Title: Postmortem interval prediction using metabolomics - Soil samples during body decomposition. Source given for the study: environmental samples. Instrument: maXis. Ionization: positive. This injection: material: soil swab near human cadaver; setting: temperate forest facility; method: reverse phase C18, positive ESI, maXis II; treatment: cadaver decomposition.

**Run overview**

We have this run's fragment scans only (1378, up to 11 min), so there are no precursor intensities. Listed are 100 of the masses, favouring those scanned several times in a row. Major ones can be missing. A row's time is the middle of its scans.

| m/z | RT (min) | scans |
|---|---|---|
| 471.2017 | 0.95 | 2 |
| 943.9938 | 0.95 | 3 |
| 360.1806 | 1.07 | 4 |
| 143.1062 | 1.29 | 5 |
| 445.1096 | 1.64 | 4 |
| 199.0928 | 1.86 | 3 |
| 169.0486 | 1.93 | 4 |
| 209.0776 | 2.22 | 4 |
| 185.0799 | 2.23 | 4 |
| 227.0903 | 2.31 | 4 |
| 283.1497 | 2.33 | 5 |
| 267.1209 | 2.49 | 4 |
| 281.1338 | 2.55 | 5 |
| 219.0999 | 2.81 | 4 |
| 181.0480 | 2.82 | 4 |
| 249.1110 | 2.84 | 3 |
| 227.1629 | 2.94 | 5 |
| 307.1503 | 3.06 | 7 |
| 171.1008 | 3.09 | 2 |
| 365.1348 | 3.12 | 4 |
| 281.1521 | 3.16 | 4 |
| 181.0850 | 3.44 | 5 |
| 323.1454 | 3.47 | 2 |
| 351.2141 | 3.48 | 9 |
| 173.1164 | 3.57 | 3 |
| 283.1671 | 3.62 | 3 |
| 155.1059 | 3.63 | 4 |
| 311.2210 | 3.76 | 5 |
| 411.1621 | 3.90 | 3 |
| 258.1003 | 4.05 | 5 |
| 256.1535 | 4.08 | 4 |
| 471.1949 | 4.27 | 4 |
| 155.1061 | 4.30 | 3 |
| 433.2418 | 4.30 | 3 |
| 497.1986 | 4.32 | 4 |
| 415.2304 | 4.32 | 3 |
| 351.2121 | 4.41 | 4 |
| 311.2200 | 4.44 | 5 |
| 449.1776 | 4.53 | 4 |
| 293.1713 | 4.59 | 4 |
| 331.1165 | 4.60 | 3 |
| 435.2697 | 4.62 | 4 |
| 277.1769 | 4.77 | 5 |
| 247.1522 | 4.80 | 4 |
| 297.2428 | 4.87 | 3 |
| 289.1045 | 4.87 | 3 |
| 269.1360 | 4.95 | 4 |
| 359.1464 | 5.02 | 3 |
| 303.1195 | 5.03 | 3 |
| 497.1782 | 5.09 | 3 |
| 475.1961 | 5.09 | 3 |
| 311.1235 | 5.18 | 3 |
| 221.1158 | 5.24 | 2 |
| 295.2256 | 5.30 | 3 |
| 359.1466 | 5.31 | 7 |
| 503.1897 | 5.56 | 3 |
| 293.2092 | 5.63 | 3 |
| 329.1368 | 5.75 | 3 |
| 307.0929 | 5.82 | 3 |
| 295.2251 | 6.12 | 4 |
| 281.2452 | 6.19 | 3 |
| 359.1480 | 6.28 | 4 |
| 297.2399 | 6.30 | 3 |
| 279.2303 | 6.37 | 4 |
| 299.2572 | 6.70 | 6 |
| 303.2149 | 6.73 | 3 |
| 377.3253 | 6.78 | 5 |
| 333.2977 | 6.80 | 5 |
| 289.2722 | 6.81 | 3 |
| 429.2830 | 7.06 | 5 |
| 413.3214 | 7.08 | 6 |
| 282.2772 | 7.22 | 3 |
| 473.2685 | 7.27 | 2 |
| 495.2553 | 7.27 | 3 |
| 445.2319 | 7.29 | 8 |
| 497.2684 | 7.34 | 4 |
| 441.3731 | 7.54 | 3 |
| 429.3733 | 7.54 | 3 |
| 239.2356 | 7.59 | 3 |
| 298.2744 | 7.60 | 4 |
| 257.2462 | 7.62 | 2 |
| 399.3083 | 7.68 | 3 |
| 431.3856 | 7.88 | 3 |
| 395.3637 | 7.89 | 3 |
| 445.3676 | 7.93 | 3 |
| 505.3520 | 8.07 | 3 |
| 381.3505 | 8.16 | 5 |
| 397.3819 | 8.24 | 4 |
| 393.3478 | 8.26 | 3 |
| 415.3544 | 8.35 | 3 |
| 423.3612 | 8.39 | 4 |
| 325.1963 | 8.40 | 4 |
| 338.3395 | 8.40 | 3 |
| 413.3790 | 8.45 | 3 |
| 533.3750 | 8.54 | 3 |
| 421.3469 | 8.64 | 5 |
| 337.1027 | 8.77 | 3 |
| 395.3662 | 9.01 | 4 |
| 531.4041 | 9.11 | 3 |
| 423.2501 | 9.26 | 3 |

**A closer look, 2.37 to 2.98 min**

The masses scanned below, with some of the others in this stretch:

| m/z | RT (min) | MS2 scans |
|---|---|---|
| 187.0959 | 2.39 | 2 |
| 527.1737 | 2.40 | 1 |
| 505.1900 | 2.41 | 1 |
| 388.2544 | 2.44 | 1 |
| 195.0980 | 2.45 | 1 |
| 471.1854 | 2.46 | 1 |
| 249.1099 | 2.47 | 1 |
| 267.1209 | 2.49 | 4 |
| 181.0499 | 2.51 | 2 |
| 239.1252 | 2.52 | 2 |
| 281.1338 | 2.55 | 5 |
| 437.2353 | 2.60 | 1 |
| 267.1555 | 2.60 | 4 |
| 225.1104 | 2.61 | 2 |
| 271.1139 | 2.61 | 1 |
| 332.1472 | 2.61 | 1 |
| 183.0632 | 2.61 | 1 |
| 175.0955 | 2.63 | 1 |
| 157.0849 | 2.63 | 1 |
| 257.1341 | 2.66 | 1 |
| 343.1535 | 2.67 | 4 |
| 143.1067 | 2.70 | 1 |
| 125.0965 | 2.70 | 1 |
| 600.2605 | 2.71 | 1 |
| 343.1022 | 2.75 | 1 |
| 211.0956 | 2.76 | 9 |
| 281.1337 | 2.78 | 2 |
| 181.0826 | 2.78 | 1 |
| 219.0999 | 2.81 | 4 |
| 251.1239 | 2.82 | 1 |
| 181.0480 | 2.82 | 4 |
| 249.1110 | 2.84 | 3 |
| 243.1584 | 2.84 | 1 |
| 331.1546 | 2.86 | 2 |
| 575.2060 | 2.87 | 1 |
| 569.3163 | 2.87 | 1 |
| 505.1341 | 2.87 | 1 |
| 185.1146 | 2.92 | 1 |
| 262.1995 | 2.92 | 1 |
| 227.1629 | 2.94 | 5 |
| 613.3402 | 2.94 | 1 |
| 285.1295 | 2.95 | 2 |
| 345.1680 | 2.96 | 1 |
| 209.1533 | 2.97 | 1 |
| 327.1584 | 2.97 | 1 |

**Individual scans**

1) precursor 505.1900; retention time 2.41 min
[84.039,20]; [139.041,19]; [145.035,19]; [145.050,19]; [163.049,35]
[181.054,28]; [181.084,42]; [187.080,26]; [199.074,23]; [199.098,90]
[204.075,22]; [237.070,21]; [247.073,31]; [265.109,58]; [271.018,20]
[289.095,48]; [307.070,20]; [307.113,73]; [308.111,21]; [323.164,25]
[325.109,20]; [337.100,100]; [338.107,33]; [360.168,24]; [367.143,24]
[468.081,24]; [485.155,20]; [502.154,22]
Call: Candidate ion formulas, none certain: C27H29N4O4S+, score 0.09. Mass differences fit C12H20O10 to 181.084.

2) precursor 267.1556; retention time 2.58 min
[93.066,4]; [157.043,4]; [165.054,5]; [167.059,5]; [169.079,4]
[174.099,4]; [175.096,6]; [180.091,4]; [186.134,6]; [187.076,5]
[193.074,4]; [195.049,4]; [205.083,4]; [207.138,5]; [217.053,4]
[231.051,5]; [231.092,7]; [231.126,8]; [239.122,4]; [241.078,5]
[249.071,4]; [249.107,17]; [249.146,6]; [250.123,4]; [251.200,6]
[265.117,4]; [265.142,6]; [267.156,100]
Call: Tentative composition C15H23O4+. A better scan would help confirm this.

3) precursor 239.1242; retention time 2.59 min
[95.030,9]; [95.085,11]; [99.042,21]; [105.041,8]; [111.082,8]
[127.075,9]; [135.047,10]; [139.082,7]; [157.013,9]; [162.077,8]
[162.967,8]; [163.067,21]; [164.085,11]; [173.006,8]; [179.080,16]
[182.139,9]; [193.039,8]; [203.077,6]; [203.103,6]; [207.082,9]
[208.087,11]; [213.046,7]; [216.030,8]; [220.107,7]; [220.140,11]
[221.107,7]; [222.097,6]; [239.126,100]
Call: Tentative composition C13H19O4+. A better scan would help confirm this.

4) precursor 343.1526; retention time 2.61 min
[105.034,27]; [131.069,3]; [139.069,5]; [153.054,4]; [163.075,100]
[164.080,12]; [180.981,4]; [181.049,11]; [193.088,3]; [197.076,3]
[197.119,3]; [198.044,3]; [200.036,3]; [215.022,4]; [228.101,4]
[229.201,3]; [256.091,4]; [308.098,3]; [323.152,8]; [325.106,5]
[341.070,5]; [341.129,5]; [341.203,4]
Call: Tentatively Di(propylene glycol) dibenzoate, CC(COCC(C)OC(=O)c1ccccc1)OC(=O)c1ccccc1 (C20H22O5, [M+H]+). Class: Benzene and substituted derivatives.
Ranked candidates for C20H22O5 [M+H]+: Di(propylene glycol) dibenzoate, CC(COCC(C)OC(=O)c1ccccc1)OC(=O)c1ccccc1, p=0.52; 3-(3-benzoyloxypropoxy)propyl benzoate, O=C(OCCCOCCCOC(=O)c1ccccc1)c1ccccc1, p=0.08; 2-(2-benzoyloxypropoxy)propyl benzoate, CC(COC(=O)c1ccccc1)OCC(C)OC(=O)c1ccccc1, p=0.07; none of these, p=0.33
Peak assignments: 105.034 C7H5O+; 153.054 C8H9O3+; 163.075 C10H11O2+; 181.049 C9H9O4+

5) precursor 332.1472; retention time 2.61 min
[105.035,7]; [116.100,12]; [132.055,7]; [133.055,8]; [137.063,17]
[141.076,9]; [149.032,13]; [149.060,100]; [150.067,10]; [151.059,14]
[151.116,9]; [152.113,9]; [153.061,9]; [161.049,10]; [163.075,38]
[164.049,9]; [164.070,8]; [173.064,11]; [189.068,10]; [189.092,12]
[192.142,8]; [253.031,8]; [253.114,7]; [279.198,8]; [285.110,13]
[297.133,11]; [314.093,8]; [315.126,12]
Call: Composition C18H22NO5+; not identified further.
Peak assignments: 105.035 C7H5O+; 149.060 C9H9O2+; 151.059 C5H11O5+; 163.075 C10H11O2+; 164.070 C9H10NO2+; 189.068 C15H9+; 189.092 C12H13O2+; 285.110 C17H17O4+ (loss of CH5NO); 315.126 C18H19O5+ (loss of NH3)

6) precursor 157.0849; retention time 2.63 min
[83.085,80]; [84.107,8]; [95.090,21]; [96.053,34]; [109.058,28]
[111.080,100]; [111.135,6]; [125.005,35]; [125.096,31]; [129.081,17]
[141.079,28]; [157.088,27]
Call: Tentative composition C8H13O3+.

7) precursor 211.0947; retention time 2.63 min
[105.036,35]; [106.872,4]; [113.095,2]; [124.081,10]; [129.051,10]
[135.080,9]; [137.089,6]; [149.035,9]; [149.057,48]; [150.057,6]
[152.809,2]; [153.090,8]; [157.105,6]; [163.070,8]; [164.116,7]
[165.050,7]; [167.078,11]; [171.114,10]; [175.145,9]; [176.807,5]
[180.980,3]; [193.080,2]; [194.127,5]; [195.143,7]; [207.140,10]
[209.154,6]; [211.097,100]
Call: Composition C11H15O4+; not identified further. A better scan would help confirm this.

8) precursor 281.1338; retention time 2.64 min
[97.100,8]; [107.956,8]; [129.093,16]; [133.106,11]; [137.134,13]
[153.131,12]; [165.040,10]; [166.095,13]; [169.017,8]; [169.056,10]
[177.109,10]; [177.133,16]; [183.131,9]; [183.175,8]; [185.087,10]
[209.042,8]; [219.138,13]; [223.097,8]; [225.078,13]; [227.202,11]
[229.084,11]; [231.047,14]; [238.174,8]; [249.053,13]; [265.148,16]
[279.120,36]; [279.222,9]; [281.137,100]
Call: Small ions: 137.134 C10H17+, 97.100 C7H13+.

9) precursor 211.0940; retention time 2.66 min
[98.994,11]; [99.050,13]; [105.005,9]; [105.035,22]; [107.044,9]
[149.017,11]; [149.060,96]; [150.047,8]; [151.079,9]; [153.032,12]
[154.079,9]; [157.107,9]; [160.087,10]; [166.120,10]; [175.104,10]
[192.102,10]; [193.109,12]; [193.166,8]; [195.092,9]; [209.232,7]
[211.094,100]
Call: Likely 2-(2-Hydroxyethoxy)ethyl benzoate, O=C(OCCOCCO)c1ccccc1 (C11H14O4, [M+H]+). Class: Benzene and substituted derivatives. A better scan would help confirm this.
Ranked candidates for C11H14O4 [M+H]+: 2-(2-Hydroxyethoxy)ethyl benzoate, O=C(OCCOCCO)c1ccccc1, p=0.76; none of these, p=0.24
Peak assignments: 105.035 C7H5O+ benzoyl; 149.060 C9H9O2+ (*CCOC(=O)c1ccccc1); 211.094 C11H15O4+ (precursor)

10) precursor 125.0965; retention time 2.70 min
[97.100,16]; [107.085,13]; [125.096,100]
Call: Composition C8H13O+; not identified further.
Peak assignments: 97.100 C7H13+ (loss of CO); 107.085 C8H11+ (loss of H2O); 125.096 C8H13O+ (precursor)

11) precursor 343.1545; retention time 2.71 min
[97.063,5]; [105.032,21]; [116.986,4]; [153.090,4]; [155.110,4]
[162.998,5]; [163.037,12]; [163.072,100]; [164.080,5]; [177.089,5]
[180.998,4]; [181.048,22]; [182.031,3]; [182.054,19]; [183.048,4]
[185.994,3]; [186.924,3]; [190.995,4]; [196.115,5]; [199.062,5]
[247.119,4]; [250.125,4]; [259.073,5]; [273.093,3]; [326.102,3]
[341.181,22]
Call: Tentative composition C20H23O5+. Much of the strong signal is not assigned to this ion.

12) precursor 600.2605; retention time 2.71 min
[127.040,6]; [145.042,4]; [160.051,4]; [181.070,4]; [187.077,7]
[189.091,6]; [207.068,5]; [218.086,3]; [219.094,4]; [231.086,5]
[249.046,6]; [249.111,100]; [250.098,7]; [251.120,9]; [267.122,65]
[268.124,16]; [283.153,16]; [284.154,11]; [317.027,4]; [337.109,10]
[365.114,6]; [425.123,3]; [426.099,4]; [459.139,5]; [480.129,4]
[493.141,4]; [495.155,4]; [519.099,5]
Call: Lyoniresinol 9'-glucoside, COc1cc(C2c3c(cc(OC)c(O)c3OC)CC(CO)C2COC2OC(CO)C(O)C(O)C2O)cc(OC)c1O or a close isomer (C28H38O13, [M+NH4]+).
Ranked candidates for C28H38O13 [M+NH4]+: Lyoniresinol 9'-glucoside, COc1cc(C2c3c(cc(OC)c(O)c3OC)CC(CO)C2COC2OC(CO)C(O)C(O)C2O)cc(OC)c1O, p=0.44; Lyoniresinol 9-glucoside, COc1cc(C2c3c(cc(OC)c(O)c3OC)CC(COC3OC(CO)C(O)C(O)C3O)C2CO)cc(OC)c1O, p=0.08; COc1cc(C(OC2OC(CO)C(O)C(O)C2O)C2Cc3c(cc(OC)c(O)c3OC)CC2CO)cc(OC)c1O, p=0.04; none of these, p=0.44
Peak assignments: 127.040 C6H7O3+; 187.077 C12H11O2+; 189.091 C12H13O2+; 231.086 C10H15O6+; 249.111 C14H17O4+; 267.122 C14H19O5+; 283.153 C15H23O5+; 337.109 C13H21O10+

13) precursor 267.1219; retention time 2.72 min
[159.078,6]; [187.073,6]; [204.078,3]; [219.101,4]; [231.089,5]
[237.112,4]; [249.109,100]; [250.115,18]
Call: Composition C14H19O5+; not identified further. Possibly formed in the source.
Peak assignments: 187.073 C12H11O2+; 219.101 C13H15O3+ (loss of CH4O2); 249.109 C14H17O4+ (loss of H2O)

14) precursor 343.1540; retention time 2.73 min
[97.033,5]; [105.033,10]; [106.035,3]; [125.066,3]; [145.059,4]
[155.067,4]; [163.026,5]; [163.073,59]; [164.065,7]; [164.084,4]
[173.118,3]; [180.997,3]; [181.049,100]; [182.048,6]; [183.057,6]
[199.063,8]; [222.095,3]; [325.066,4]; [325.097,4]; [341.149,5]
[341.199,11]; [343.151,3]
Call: [M+H]+ of C20H22O5; a weak lead is Di(propylene glycol) dibenzoate, CC(COCC(C)OC(=O)c1ccccc1)OC(=O)c1ccccc1 or something close to it. A better scan would help confirm this.
Ranked candidates for C20H22O5 [M+H]+: Di(propylene glycol) dibenzoate, CC(COCC(C)OC(=O)c1ccccc1)OC(=O)c1ccccc1, p=0.35; 2-(2-benzoyloxypropoxy)propyl benzoate, CC(COC(=O)c1ccccc1)OCC(C)OC(=O)c1ccccc1, p=0.05; none of these, p=0.60
Peak assignments: 105.033 C7H5O+; 163.073 C10H11O2+; 181.049 C9H9O4+; 343.151 C20H23O5+ (precursor)

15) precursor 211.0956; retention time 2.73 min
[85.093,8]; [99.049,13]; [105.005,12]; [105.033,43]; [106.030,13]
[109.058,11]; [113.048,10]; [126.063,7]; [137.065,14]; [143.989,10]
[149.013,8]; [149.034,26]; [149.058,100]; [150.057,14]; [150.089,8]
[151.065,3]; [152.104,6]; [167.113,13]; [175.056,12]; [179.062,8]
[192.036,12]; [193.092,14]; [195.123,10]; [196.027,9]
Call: Composition C11H15O4+; not identified further. A better scan would help confirm this. Much of the strong signal is not assigned to this ion.

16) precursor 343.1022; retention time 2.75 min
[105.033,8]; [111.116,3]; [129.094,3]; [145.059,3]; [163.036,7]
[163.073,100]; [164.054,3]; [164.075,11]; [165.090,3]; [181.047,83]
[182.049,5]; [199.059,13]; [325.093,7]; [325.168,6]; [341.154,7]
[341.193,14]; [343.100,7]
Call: Candidate ion formulas, none certain: C14H20N2O6P+, score 0.14.

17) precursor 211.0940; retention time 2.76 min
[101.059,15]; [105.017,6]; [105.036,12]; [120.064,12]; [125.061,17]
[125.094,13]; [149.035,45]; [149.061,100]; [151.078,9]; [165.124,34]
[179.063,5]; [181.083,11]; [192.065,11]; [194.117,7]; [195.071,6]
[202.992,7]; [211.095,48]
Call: Likely 2-(2-Hydroxyethoxy)ethyl benzoate, O=C(OCCOCCO)c1ccccc1 (C11H14O4, [M+H]+). A better scan would help confirm this.
Ranked candidates for C11H14O4 [M+H]+: 2-(2-Hydroxyethoxy)ethyl benzoate, O=C(OCCOCCO)c1ccccc1, p=0.76; none of these, p=0.24
Peak assignments: 101.059 C5H9O2+; 105.017 C3H5O4+; 125.061 C7H9O2+ (loss of C4H6O2); 125.094 C8H13O+ (loss of C3H2O3); 149.061 C9H9O2+ (*CCOC(=O)c1ccccc1); 211.095 C11H15O4+ (precursor)

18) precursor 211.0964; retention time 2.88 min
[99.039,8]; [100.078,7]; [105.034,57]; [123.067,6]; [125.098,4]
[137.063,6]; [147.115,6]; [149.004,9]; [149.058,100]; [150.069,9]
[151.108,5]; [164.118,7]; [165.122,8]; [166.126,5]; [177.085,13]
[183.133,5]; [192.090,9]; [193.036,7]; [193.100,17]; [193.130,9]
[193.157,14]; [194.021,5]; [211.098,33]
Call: Tentative composition C11H15O4+.
Ranked candidates for C11H14O4 [M+H]+: 2-(2-Hydroxyethoxy)ethyl benzoate, O=C(OCCOCCO)c1ccccc1, p=0.46; none of these, p=0.54
Peak assignments: 105.034 C7H5O+; 149.058 C9H9O2+ (loss of C2H6O2); 211.098 C11H15O4+ (precursor)

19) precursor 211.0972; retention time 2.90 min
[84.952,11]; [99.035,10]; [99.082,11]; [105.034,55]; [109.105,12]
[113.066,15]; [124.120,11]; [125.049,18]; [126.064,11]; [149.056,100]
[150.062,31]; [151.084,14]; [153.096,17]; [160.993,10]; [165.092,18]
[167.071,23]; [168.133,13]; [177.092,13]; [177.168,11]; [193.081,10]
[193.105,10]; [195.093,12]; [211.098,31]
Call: Composition C11H15O4+; not identified further. A better scan would help confirm this. Much of the strong signal is not assigned to this ion.

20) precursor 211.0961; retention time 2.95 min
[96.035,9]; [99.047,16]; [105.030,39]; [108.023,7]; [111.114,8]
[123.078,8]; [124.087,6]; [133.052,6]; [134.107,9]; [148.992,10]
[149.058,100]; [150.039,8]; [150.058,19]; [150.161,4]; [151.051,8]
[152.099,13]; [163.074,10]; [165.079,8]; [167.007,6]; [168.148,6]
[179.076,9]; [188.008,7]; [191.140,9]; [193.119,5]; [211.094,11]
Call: Tentatively 2-(2-Hydroxyethoxy)ethyl benzoate, O=C(OCCOCCO)c1ccccc1 (C11H14O4, [M+H]+).
Ranked candidates for C11H14O4 [M+H]+: 2-(2-Hydroxyethoxy)ethyl benzoate, O=C(OCCOCCO)c1ccccc1, p=0.69; none of these, p=0.31
Peak assignments: 149.058 C9H9O2+ (loss of C2H6O2); 163.074 C10H11O2+ (loss of CH4O2)

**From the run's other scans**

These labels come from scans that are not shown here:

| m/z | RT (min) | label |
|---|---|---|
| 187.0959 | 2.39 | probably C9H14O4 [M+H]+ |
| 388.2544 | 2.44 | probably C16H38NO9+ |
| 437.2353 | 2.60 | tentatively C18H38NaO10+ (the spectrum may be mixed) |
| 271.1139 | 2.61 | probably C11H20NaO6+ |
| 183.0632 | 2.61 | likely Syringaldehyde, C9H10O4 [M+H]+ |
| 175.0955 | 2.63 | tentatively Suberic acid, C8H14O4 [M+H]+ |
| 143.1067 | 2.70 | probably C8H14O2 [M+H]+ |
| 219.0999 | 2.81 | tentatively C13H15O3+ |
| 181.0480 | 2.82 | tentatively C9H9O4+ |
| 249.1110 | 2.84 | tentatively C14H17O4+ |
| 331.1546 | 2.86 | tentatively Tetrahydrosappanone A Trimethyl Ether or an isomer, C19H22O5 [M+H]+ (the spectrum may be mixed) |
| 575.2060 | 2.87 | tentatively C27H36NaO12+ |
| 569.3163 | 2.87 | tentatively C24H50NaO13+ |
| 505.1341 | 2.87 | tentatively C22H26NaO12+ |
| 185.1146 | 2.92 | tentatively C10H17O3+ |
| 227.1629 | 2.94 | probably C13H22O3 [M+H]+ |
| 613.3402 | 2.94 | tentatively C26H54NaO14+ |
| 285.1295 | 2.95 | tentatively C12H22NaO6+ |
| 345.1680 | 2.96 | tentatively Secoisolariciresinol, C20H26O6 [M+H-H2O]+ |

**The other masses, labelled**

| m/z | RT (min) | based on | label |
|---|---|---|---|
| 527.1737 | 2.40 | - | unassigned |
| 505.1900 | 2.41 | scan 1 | unassigned |
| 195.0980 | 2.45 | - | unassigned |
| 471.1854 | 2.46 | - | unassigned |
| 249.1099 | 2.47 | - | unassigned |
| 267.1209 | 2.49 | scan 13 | C14H19O5+ |
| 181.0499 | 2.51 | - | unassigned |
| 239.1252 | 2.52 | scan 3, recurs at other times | tentatively C13H19O4+ (perhaps background, or a peak's tail) |
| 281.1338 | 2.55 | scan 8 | unassigned |
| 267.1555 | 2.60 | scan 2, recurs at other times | tentatively C15H23O4+ (perhaps background, or a peak's tail) |
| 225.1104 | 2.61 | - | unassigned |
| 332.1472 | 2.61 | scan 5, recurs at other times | C18H22NO5+ (perhaps background, or a peak's tail) |
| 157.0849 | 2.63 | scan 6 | tentatively C8H13O3+ |
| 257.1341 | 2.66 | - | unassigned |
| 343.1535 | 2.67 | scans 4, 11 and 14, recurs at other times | tentatively Di(propylene glycol) dibenzoate, C20H22O5 [M+H]+, usually a lab contaminant (perhaps background, or a peak's tail) |
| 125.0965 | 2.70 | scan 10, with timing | probably [M+H-H2O]+ of the molecule that gives 143.1067 (C8H14O2) |
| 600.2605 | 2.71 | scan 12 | Lyoniresinol 9'-glucoside or an isomer, C28H38O13 [M+NH4]+ |
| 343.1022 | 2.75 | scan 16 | unassigned |
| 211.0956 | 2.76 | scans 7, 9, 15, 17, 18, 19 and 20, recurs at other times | likely 2-(2-Hydroxyethoxy)ethyl benzoate, C11H14O4 [M+H]+, usually a lab contaminant (perhaps background, or a peak's tail) |
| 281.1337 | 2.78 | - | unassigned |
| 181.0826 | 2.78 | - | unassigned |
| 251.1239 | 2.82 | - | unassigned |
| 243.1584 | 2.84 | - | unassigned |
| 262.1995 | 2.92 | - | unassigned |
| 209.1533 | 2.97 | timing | probably [M+H-H2O]+ of the molecule that gives 227.1629 (C13H22O3) |
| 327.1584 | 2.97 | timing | probably [M+H-2H2O]+ of the molecule that gives 345.1680 (tentatively Secoisolariciresinol) |

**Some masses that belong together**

- At 2.70 min, 2 masses probably come from one molecule, C8H14O2: 143.1067 [M+H]+ and 125.0965 [M+H-H2O]+.
- At 2.94 min, 2 masses probably come from one molecule, C13H22O3: 227.1629 [M+H]+ and 209.1533 [M+H-H2O]+.
- At 2.96 min, 2 masses probably come from one molecule, tentatively Secoisolariciresinol (C20H26O6): 345.1680 [M+H-H2O]+ and 327.1584 [M+H-2H2O]+.